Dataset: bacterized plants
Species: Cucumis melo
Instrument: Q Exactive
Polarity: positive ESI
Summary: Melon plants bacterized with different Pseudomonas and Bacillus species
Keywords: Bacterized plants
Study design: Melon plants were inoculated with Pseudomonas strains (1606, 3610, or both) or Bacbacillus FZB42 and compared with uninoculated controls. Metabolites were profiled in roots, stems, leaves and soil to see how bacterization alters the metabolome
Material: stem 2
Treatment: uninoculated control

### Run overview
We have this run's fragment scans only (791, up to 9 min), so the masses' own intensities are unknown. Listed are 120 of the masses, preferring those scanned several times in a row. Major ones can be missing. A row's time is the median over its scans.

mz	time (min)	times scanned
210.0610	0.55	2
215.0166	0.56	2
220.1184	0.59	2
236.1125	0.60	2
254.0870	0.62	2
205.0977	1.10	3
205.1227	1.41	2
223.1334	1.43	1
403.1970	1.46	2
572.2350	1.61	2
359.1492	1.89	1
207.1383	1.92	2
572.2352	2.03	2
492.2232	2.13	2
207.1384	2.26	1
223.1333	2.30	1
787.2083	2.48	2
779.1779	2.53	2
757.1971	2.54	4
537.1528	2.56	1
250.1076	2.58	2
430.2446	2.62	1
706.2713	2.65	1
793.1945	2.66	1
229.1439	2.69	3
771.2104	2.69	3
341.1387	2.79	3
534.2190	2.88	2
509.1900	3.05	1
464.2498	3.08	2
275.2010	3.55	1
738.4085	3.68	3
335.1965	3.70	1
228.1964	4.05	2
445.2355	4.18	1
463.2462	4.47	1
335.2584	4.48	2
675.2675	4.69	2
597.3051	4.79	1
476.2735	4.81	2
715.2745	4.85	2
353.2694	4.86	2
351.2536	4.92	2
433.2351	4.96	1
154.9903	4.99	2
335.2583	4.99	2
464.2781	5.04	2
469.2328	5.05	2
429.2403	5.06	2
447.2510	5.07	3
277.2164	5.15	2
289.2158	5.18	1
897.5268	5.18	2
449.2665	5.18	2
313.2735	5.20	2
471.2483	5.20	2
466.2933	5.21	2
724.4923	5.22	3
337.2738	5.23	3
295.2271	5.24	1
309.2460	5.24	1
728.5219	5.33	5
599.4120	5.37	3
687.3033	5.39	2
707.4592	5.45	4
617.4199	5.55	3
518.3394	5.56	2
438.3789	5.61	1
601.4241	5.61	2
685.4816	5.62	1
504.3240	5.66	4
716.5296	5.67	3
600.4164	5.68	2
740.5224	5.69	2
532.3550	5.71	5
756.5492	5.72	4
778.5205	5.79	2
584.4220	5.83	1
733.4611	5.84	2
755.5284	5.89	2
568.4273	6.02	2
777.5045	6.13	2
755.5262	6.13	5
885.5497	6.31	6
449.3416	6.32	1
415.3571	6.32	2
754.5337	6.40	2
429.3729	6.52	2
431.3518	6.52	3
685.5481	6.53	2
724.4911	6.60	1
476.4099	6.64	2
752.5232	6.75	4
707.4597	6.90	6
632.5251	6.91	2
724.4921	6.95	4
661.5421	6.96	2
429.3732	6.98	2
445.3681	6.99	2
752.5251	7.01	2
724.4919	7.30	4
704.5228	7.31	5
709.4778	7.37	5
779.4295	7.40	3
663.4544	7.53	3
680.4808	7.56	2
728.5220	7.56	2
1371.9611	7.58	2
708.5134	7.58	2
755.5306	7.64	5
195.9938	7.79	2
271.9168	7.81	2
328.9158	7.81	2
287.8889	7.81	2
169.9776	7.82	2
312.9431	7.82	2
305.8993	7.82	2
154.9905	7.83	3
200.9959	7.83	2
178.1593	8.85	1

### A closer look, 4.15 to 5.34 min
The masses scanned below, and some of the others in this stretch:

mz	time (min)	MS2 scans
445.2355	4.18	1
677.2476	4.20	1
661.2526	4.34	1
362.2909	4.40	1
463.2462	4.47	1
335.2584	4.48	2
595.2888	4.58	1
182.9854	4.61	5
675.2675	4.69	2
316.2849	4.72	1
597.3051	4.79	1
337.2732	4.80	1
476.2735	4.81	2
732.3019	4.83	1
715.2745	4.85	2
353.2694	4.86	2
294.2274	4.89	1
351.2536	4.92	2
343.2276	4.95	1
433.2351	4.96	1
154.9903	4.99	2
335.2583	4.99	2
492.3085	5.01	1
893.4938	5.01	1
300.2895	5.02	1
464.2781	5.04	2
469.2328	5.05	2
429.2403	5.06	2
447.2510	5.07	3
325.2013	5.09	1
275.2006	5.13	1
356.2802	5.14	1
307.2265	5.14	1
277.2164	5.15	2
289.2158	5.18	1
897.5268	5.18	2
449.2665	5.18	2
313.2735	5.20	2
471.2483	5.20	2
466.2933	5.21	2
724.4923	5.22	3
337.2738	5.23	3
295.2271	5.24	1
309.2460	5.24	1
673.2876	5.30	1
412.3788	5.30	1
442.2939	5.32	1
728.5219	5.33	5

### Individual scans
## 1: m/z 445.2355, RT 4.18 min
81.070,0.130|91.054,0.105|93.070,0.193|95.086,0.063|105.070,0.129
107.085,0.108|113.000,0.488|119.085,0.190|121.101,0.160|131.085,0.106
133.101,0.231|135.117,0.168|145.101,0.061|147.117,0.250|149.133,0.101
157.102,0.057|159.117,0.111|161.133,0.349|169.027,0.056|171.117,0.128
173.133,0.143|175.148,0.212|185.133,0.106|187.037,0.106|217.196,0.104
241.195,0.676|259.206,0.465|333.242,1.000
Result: C22H38O7P+; most likely C22H37O7P as [M+H]+. No structure assigned.
Chance of each structure for C22H37O7P [M+H]+: CCC=CCC=CCC=CCC=CCCCCC(=O)OCC(O)COP(=O)(O)OC (in silico) 8% | CCC=CCC=CCC=CCC=CCCCCC(=O)OC(CO)COP(=O)(O)OC (in silico) 3% | other 89%
Peak assignments: 333.242 = C21H33O3+ loss of CH5O4P | 259.206 = C18H27O+ loss of C4H11O6P | 241.195 = C18H25+ | 217.196 = C16H25+ | 187.037 = C4H12O6P+ | 185.133 = C14H17+ | 175.148 = C13H19+ | 173.133 = C13H17+ | 171.117 = C13H15+ | 169.027 = C4H10O5P+ | 161.133 = C12H17+ | 159.117 = C12H15+ | 157.102 = C12H13+ | 149.133 = C11H17+ | 147.117 = C11H15+ | 145.101 = C11H13+ | 135.117 = C10H15+ | 133.101 = C10H13+ | 131.085 = C10H11+ | 121.101 = C9H13+ | 119.085 = C9H11+ | 113.000 = CH6O4P+ | 107.085 = C8H11+ | 105.070 = C8H9+ | 95.086 = C7H11+ | 93.070 = C7H9+ | 91.054 = C7H7+ | 81.070 = C6H9+

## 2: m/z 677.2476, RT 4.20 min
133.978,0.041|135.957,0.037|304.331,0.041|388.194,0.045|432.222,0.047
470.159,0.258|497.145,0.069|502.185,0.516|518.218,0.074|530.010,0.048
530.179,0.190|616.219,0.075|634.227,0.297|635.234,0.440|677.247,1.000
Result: Tentative formulas, best first: C37H38N2NaO9+ 0.24.

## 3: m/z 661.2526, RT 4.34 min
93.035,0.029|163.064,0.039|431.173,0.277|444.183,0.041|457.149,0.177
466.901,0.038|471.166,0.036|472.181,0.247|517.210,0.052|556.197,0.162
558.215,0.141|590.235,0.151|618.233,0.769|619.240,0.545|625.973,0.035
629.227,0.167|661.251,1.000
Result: Precursor loses CH4O to 629.227, C2H2O to 619.240.

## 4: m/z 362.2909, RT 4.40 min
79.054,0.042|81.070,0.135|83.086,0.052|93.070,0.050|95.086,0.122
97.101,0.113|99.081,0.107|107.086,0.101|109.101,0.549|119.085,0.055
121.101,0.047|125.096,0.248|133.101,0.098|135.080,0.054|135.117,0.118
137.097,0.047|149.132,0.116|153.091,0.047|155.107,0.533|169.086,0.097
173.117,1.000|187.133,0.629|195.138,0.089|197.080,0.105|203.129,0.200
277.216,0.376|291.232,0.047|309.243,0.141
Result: C19H40NO5+; most likely C19H36O5 as [M+NH4]+. No structure assigned. Likely class: Fatty Acyls.
Peak assignments: 309.243 = C19H33O3+ loss of 2 H2O + NH3 | 291.232 = C19H31O2+ | 277.216 = C18H29O2+ | 203.129 = C10H19O4+ loss of C9H21NO | 195.138 = C12H19O2+ | 187.133 = C10H19O3+ loss of C9H21NO2 | 173.117 = C9H17O3+ loss of C10H23NO2 | 169.086 = C9H13O3+ | 155.107 = C9H15O2+ | 153.091 = C9H13O2+ | 149.132 = C11H17+ | 137.097 = C9H13O+ | 135.117 = C10H15+ | 135.080 = C9H11O+ | 133.101 = C10H13+ | 125.096 = C8H13O+ | 121.101 = C9H13+ | 119.085 = C9H11+ | 109.101 = C8H13+ | 107.086 = C8H11+ | 99.081 = C6H11O+ | 97.101 = C7H13+ | 95.086 = C7H11+ | 93.070 = C7H9+ | 83.086 = C6H11+ | 81.070 = C6H9+ | 79.054 = C6H7+

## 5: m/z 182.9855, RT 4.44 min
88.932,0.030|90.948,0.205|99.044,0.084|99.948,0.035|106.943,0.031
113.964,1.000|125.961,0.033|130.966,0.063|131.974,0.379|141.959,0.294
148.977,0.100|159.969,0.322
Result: Reads as inorganic or metal-containing ion.

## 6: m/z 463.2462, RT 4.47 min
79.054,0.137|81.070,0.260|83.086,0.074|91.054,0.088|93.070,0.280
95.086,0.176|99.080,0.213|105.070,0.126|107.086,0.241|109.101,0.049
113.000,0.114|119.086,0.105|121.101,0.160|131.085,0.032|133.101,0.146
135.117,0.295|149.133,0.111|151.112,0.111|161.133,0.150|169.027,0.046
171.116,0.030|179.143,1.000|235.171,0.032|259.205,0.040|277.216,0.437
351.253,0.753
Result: Tentative formulas, best first: C22H40O8P+ 0.81; C27H36NaO5+ 0.10. If right, neutral C22H39O8P, [M+H]+. Assuming C22H40O8P+: fragments: 351.253 C21H35O4+, 277.216 C18H29O2+, 259.205 C18H27O+, 179.143 C12H19O+, 169.027 C4H10O5P+, 161.133 C12H17+, 151.112 C10H15O+, 149.133 C11H17+, 135.117 C10H15+, 133.101 C10H13+, 121.101 C9H13+, 119.086 C9H11+, 113.000 CH6O4P+, 109.101 C8H13+, 107.086 C8H11+, 105.070 C8H9+, 99.080 C6H11O+, 95.086 C7H11+, 93.070 C7H9+, 91.054 C7H7+, 83.086 C6H11+, 81.070 C6H9+, 79.054 C6H7+.

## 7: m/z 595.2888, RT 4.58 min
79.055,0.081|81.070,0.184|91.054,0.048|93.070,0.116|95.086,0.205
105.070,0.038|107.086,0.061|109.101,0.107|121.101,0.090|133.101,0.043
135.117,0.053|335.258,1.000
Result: Probably LPI 18:3, C27H47O12P, as [M+H]+.
Peak assignments: 335.258 = C21H35O3+ | 135.117 = C10H15+ | 133.101 = C10H13+ | 121.101 = C9H13+ | 109.101 = C8H13+ | 107.086 = C8H11+ | 95.086 = C7H11+ | 93.070 = C7H9+ | 91.054 = C7H7+ | 81.070 = C6H9+ | 79.055 = C6H7+

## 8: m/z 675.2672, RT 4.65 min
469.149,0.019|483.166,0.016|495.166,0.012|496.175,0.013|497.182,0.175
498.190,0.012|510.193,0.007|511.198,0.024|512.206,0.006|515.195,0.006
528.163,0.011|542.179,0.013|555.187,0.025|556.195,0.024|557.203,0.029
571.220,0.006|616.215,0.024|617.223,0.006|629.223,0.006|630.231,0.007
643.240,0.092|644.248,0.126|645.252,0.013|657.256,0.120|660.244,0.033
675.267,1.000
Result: Precursor loses H2O to 657.256, CH4O to 643.240. Tentative formulas, best first: C34H43O14+ 0.68; C35H39N4O10+ 0.25. If right, neutral C34H42O14, [M+H]+. Assuming C34H43O14+: assigned ions: 657.256 C34H41O13+, 643.240 C33H39O13+, 557.203 C29H33O11+, 555.187 C29H31O11+, 511.198 C28H31O9+, 497.182 C27H29O9+, 495.166 C27H27O9+, 483.166 C26H27O9+, 469.149 C25H25O9+.

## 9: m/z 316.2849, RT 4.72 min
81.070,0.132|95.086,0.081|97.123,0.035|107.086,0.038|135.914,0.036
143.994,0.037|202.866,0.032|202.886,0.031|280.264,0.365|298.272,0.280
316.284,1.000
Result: C18H38NO3+; most likely C18H37NO3 as [M+H]+. No structure assigned.
Chance of each structure for C18H37NO3 [M+H]+: Prosopine, CC(O)CCCCCCCCCCC1CCC(O)C(CO)N1 10% | other 90%
Peak assignments: 316.284 = precursor | 280.264 = C18H34NO+ loss of 2 H2O | 107.086 = C8H11+ | 95.086 = C7H11+ | 81.070 = C6H9+

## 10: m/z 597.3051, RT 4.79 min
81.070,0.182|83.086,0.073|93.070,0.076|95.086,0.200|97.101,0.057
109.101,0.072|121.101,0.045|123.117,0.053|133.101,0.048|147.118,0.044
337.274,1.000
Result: A weak lead: LPI 18:2, C27H49O12P, [M+H]+.
Peak assignments: 337.274 = C21H37O3+ | 147.118 = C11H15+ | 133.101 = C10H13+ | 123.117 = C9H15+ | 121.101 = C9H13+ | 109.101 = C8H13+ | 97.101 = C7H13+ | 95.086 = C7H11+ | 93.070 = C7H9+ | 83.086 = C6H11+ | 81.070 = C6H9+

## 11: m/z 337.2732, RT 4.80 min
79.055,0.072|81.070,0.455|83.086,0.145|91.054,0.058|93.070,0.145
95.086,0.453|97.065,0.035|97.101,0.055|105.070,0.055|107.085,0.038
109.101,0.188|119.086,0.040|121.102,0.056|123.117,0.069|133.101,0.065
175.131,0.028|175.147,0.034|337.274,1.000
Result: A weak lead: MG 18:2, C21H38O4, [M+H-H2O]+.
Peak assignments: 337.274 = precursor | 175.147 = C13H19+ loss of C8H18O3 | 133.101 = C10H13+ | 123.117 = C9H15+ | 121.102 = C9H13+ | 119.086 = C9H11+ | 109.101 = C8H13+ | 107.085 = C8H11+ | 105.070 = C8H9+ | 97.101 = C7H13+ | 97.065 = C6H9O+ | 95.086 = C7H11+ | 93.070 = C7H9+ | 91.054 = C7H7+ | 83.086 = C6H11+ | 81.070 = C6H9+ | 79.055 = C6H7+

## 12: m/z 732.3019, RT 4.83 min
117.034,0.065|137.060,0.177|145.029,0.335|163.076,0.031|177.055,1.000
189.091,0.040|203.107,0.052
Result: Tentatively COc1cc(C=CC(=O)OCC(Cc2ccc(O)c(OC)c2)C(COC(=O)C=Cc2ccc(O)c(OC)c2)Cc2ccc(O)c(OC)c2)ccc1O (C40H42O12, [M+NH4]+). Likely class: Dibenzylbutane lignans.
Chance of each structure for C40H42O12 [M+NH4]+: COc1cc(C=CC(=O)OCC(Cc2ccc(O)c(OC)c2)C(COC(=O)C=Cc2ccc(O)c(OC)c2)Cc2ccc(O)c(OC)c2)ccc1O 65% | COc1ccc(C=CC(=O)OCC(Cc2ccc(O)c(OC)c2)C(COC(=O)C=Cc2ccc(O)c(OC)c2)Cc2ccc(O)c(OC)c2)cc1O 7% | other 28%
Peak assignments: 203.107 = C13H15O2+ | 177.055 = C10H9O3+ | 145.029 = C9H5O2+ | 137.060 = C8H9O2+ | 117.034 = C8H5O+

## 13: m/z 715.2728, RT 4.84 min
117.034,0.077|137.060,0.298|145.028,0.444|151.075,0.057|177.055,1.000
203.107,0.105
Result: Comes out with scan 12, and the two masses fit one molecule, C40H42O12, as [M+NH4]+ there and [M+H]+ here. So this ion is probably C40H43O12+.
Peak assignments: 203.107 = C13H15O2+ | 177.055 = C10H9O3+ | 151.075 = C9H11O2+ | 145.028 = C9H5O2+ | 137.060 = C8H9O2+ | 117.034 = C8H5O+

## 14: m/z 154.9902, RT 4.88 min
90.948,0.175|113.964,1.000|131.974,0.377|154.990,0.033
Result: Reads as inorganic or metal-containing ion.

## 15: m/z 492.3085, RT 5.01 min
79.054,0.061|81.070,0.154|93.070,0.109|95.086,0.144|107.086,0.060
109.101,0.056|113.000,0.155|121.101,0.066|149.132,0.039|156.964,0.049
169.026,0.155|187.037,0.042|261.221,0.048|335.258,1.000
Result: Best ion formula, uncertain: C24H47NO7P+.
Peak assignments: 335.258 = C21H35O3+ | 261.221 = C18H29O+ | 187.037 = C4H12O6P+ | 169.026 = C4H10O5P+ | 121.101 = C9H13+ | 113.000 = CH6O4P+ | 109.101 = C8H13+ | 107.086 = C8H11+ | 95.086 = C7H11+ | 93.070 = C7H9+ | 81.070 = C6H9+ | 79.054 = C6H7+

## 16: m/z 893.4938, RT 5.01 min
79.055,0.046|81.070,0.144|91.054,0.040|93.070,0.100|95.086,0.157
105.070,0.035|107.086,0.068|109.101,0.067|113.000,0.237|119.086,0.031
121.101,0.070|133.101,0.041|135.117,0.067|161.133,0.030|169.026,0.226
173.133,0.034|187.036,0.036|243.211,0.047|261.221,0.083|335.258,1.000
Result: Best ion formula, uncertain: C44H79O14P2+.
Chance of each structure for C22H39O7P [2M+H]+: CCC=CCC=CCC=CCCCCCCCC(=O)OCC(O)COP(=O)(O)OC (in silico) 10% | CCC=CCC=CCC=CCCCCCCCC(=O)OC(CO)COP(=O)(O)OC (in silico) 5% | other 85%
Peak assignments: 335.258 = C21H35O3+ | 261.221 = C18H29O+ | 243.211 = C18H27+ | 169.026 = C4H10O5P+ | 135.117 = C10H15+ | 133.101 = C10H13+ | 121.101 = C9H13+ | 113.000 = CH6O4P+ | 109.101 = C8H13+ | 107.086 = C8H11+ | 95.086 = C7H11+ | 93.070 = C7H9+ | 81.070 = C6H9+ | 79.055 = C6H7+

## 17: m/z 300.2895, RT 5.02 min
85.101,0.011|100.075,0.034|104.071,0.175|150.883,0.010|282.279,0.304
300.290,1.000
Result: A weak lead: SPB 18:1;O2, C18H37NO2, [M+H]+.
Peak assignments: 300.290 = precursor | 282.279 = C18H36NO+ loss of H2O | 104.071 = C4H10NO2+ loss of C14H28 | 100.075 = C5H10NO+

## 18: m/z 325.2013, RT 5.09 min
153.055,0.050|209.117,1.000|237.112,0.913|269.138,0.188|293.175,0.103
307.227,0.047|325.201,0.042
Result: C18H29O5+; most likely C18H28O5 as [M+H]+. No structure assigned.
Peak assignments: 325.201 = precursor | 293.175 = C17H25O4+ loss of CH4O | 269.138 = C14H21O5+ loss of C4H8 | 237.112 = C13H17O4+ loss of C5H12O | 209.117 = C12H17O3+ loss of C6H12O2 | 153.055 = C8H9O3+ loss of C10H20O2

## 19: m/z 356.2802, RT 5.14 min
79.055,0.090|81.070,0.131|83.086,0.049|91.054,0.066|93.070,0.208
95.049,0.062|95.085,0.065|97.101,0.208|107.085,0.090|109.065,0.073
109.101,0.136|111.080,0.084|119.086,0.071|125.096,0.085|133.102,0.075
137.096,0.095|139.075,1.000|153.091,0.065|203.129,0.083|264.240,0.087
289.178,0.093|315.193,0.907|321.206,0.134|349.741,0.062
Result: Best ion formula, uncertain: C20H38NO4+.
Peak assignments: 203.129 = C10H19O4+ loss of C10H19N | 153.091 = C9H13O2+ | 139.075 = C8H11O2+ | 137.096 = C9H13O+ | 133.102 = C10H13+ | 125.096 = C8H13O+ | 119.086 = C9H11+ | 111.080 = C7H11O+ | 109.101 = C8H13+ | 109.065 = C7H9O+ | 107.085 = C8H11+ | 97.101 = C7H13+ | 95.085 = C7H11+ | 95.049 = C6H7O+ | 93.070 = C7H9+ | 91.054 = C7H7+ | 83.086 = C6H11+ | 81.070 = C6H9+ | 79.055 = C6H7+

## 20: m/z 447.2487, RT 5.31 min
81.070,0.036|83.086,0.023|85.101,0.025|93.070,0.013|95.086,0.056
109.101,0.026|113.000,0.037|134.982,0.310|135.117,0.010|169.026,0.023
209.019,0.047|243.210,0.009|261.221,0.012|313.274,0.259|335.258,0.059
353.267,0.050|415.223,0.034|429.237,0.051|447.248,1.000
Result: Tentatively CCCCCCCCCCCCCCCC(=O)OCC(O)COP(=O)(O)OC or a related isomer (C20H41O7P, [M+Na]+). Likely class: Glycerophospholipids.
Peak assignments: 447.248 = precursor | 429.237 = C20H39NaO6P+ loss of H2O | 415.223 = C19H37NaO6P+ loss of CH4O | 353.267 = C19H38NaO4+ loss of CH3O3P | 313.274 = C19H37O3+ loss of CH4NaO4P | 261.221 = C18H29O+ | 209.019 = C4H11NaO6P+ | 134.982 = CH5NaO4P+ | 109.101 = C8H13+ | 95.086 = C7H11+ | 93.070 = C7H9+ | 85.101 = C6H13+ | 83.086 = C6H11+ | 81.070 = C6H9+

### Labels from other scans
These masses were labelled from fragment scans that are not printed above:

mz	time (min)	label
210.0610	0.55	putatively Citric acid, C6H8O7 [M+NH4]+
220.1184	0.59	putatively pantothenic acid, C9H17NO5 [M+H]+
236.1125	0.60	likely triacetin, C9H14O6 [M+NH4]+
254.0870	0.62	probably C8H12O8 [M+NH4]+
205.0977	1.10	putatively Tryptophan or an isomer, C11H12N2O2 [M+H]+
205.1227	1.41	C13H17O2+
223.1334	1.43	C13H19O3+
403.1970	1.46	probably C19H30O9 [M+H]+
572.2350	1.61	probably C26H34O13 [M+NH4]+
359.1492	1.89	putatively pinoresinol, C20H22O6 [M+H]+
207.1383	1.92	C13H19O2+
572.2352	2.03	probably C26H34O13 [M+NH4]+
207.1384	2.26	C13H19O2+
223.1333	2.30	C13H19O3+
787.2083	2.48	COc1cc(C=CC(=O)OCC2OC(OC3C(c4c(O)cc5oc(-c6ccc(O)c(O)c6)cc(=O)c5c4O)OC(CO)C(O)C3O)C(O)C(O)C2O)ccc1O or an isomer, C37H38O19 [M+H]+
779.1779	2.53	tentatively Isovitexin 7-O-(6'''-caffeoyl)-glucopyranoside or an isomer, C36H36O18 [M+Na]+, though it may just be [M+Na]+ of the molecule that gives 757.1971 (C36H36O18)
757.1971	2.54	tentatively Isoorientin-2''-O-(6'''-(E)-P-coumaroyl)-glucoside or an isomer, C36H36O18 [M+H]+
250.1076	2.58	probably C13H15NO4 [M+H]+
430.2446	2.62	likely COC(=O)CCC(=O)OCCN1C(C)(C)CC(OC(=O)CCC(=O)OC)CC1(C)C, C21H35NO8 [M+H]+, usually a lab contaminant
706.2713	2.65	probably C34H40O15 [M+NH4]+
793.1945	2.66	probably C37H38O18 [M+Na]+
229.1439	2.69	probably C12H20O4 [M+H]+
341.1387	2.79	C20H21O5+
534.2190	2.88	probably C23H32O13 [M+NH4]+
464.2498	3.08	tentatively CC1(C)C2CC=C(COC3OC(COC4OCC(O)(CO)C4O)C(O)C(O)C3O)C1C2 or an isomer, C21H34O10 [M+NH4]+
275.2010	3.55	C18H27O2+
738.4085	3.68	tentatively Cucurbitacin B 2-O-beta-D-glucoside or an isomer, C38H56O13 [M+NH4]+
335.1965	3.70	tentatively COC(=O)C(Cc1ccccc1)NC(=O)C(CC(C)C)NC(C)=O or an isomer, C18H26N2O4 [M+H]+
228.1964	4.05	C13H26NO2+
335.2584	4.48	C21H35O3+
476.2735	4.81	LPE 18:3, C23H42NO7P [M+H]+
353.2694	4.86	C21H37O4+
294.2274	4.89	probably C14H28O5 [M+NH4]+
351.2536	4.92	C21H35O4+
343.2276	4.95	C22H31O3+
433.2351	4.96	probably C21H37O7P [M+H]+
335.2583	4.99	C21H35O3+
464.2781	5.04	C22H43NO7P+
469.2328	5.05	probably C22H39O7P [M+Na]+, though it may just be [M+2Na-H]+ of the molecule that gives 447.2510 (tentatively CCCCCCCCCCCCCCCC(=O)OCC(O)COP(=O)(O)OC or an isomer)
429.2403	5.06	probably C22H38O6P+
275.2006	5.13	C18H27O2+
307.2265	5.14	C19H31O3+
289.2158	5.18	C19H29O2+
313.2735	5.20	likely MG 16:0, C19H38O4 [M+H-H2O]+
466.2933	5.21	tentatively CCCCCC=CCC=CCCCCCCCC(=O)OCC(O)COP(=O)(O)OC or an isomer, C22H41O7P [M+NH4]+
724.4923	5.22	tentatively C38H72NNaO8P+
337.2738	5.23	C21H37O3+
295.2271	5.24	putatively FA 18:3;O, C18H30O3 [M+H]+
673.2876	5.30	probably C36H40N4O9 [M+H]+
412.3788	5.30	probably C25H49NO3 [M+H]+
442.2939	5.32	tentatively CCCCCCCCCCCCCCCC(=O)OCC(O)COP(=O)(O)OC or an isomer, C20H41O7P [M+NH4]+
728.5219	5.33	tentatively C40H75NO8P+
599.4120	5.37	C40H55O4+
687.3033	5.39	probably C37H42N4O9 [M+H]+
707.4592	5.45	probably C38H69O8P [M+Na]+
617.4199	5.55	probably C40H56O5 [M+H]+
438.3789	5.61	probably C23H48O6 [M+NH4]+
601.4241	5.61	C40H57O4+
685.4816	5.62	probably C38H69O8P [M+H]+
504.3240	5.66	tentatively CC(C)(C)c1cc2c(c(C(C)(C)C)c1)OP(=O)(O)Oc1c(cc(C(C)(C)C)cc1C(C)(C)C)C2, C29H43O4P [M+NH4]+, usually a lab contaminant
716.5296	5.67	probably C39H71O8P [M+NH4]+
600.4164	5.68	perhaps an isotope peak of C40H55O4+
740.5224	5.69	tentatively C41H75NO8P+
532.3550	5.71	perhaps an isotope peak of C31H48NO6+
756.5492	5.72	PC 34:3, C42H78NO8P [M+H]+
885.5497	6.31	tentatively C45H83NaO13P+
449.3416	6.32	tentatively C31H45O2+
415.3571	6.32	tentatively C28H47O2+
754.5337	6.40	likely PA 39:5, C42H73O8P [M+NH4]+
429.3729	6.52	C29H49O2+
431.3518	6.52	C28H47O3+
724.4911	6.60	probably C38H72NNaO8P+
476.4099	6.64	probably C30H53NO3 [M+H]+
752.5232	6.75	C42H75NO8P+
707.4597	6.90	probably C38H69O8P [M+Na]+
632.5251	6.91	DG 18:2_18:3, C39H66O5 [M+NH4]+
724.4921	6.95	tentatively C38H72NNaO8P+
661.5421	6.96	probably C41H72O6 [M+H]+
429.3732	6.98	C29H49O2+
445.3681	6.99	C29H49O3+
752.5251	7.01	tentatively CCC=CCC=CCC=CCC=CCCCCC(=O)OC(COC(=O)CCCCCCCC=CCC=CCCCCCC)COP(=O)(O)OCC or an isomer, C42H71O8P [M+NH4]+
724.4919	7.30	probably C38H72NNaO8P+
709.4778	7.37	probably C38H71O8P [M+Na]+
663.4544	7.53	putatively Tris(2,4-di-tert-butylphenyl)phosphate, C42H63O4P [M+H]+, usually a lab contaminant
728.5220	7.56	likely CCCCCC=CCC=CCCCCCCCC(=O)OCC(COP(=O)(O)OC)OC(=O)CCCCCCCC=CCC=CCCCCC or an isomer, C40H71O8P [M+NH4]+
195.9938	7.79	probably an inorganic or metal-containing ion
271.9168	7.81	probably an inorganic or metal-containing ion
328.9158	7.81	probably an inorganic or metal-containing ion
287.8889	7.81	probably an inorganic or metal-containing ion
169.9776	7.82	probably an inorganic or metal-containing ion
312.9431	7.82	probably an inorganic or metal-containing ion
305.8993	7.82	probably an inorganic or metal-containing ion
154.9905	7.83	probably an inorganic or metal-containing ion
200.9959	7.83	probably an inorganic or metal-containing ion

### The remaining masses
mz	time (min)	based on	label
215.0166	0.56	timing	probably [M+Na]+ of the molecule that gives 210.0610 (putatively Citric acid)
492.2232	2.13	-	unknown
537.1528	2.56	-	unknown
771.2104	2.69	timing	probably [M+H]+ of the molecule that gives 793.1945 (C37H38O18)
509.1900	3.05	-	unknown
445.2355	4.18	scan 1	probably C22H37O7P [M+H]+
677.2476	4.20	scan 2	unknown
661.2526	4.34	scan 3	unknown
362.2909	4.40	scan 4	probably C19H36O5 [M+NH4]+
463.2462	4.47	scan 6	unknown
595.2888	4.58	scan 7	likely LPI 18:3, C27H47O12P [M+H]+
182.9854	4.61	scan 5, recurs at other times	probably an inorganic or metal-containing ion (perhaps background, or a peak's tail)
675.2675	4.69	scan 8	unknown
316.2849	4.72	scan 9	probably C18H37NO3 [M+H]+
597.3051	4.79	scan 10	tentatively LPI 18:2, C27H49O12P [M+H]+
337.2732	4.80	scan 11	tentatively MG 18:2, C21H38O4 [M+H-H2O]+
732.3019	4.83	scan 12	tentatively COc1cc(C=CC(=O)OCC(Cc2ccc(O)c(OC)c2)C(COC(=O)C=Cc2ccc(O)c(OC)c2)Cc2ccc(O)c(OC)c2)ccc1O, C40H42O12 [M+NH4]+
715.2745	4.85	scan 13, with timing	probably [M+H]+ of the molecule that gives 732.3019 (C40H42O12)
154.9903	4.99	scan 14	probably an inorganic or metal-containing ion
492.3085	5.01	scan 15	tentatively C24H47NO7P+
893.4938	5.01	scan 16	tentatively C44H79O14P2+
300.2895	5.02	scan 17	tentatively SPB 18:1;O2, C18H37NO2 [M+H]+
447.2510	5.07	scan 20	tentatively CCCCCCCCCCCCCCCC(=O)OCC(O)COP(=O)(O)OC or an isomer, C20H41O7P [M+Na]+
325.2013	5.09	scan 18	probably C18H28O5 [M+H]+
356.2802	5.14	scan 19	tentatively C20H38NO4+
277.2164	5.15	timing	probably [M+H-H2O]+ of the molecule that gives 295.2271 (putatively FA 18:3;O)
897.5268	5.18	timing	probably [2M+H]+ of the molecule that gives 466.2933 (tentatively CCCCCC=CCC=CCCCCCCCC(=O)OCC(O)COP(=O)(O)OC or an isomer)
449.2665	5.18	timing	probably [M+H]+ of the molecule that gives 466.2933 (tentatively CCCCCC=CCC=CCCCCCCCC(=O)OCC(O)COP(=O)(O)OC or an isomer)
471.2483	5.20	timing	probably [M+Na]+ of the molecule that gives 466.2933 (tentatively CCCCCC=CCC=CCCCCCCCC(=O)OCC(O)COP(=O)(O)OC or an isomer)
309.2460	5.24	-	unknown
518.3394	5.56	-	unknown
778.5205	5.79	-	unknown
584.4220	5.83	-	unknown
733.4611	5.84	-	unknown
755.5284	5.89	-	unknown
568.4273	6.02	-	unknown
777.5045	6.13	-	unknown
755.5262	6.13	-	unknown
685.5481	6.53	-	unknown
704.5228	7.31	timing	probably [M+NH4]+ of the molecule that gives 709.4778 (C38H71O8P)
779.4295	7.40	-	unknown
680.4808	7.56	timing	probably [M+NH4]+ of the molecule that gives 663.4544 (putatively Tris(2,4-di-tert-butylphenyl)phosphate), usually a lab contaminant
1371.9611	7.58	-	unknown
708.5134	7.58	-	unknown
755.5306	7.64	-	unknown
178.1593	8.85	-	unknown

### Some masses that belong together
- At 0.55 min, 2 masses probably come from one molecule, putatively Citric acid (C6H8O7): 210.0610 [M+NH4]+ and 215.0166 [M+Na]+.
- At 2.66 min, 2 masses probably come from one molecule, C37H38O18: 793.1945 [M+Na]+ and 771.2104 [M+H]+.
- At 4.83 min, 2 masses probably come from one molecule, tentatively COc1cc(C=CC(=O)OCC(Cc2ccc(O)c(OC)c2)C(COC(=O)C=Cc2ccc(O)c(OC)c2)Cc2ccc(O)c(OC)c2)ccc1O (C40H42O12): 732.3019 [M+NH4]+ and 715.2745 [M+H]+.
- At 5.21 min, 4 masses probably come from one molecule, tentatively CCCCCC=CCC=CCCCCCCCC(=O)OCC(O)COP(=O)(O)OC or an isomer (C22H41O7P): 466.2933 [M+NH4]+, 449.2665 [M+H]+, 471.2483 [M+Na]+ and 897.5268 [2M+H]+.
- At 5.24 min, 2 masses probably come from one molecule, putatively FA 18:3;O (C18H30O3): 295.2271 [M+H]+ and 277.2164 [M+H-H2O]+.
- At 7.37 min, 2 masses probably come from one molecule, C38H71O8P: 709.4778 [M+Na]+ and 704.5228 [M+NH4]+.
- At 7.53 min, 2 masses probably come from one molecule, putatively Tris(2,4-di-tert-butylphenyl)phosphate (C42H63O4P), usually a lab contaminant: 663.4544 [M+H]+ and 680.4808 [M+NH4]+.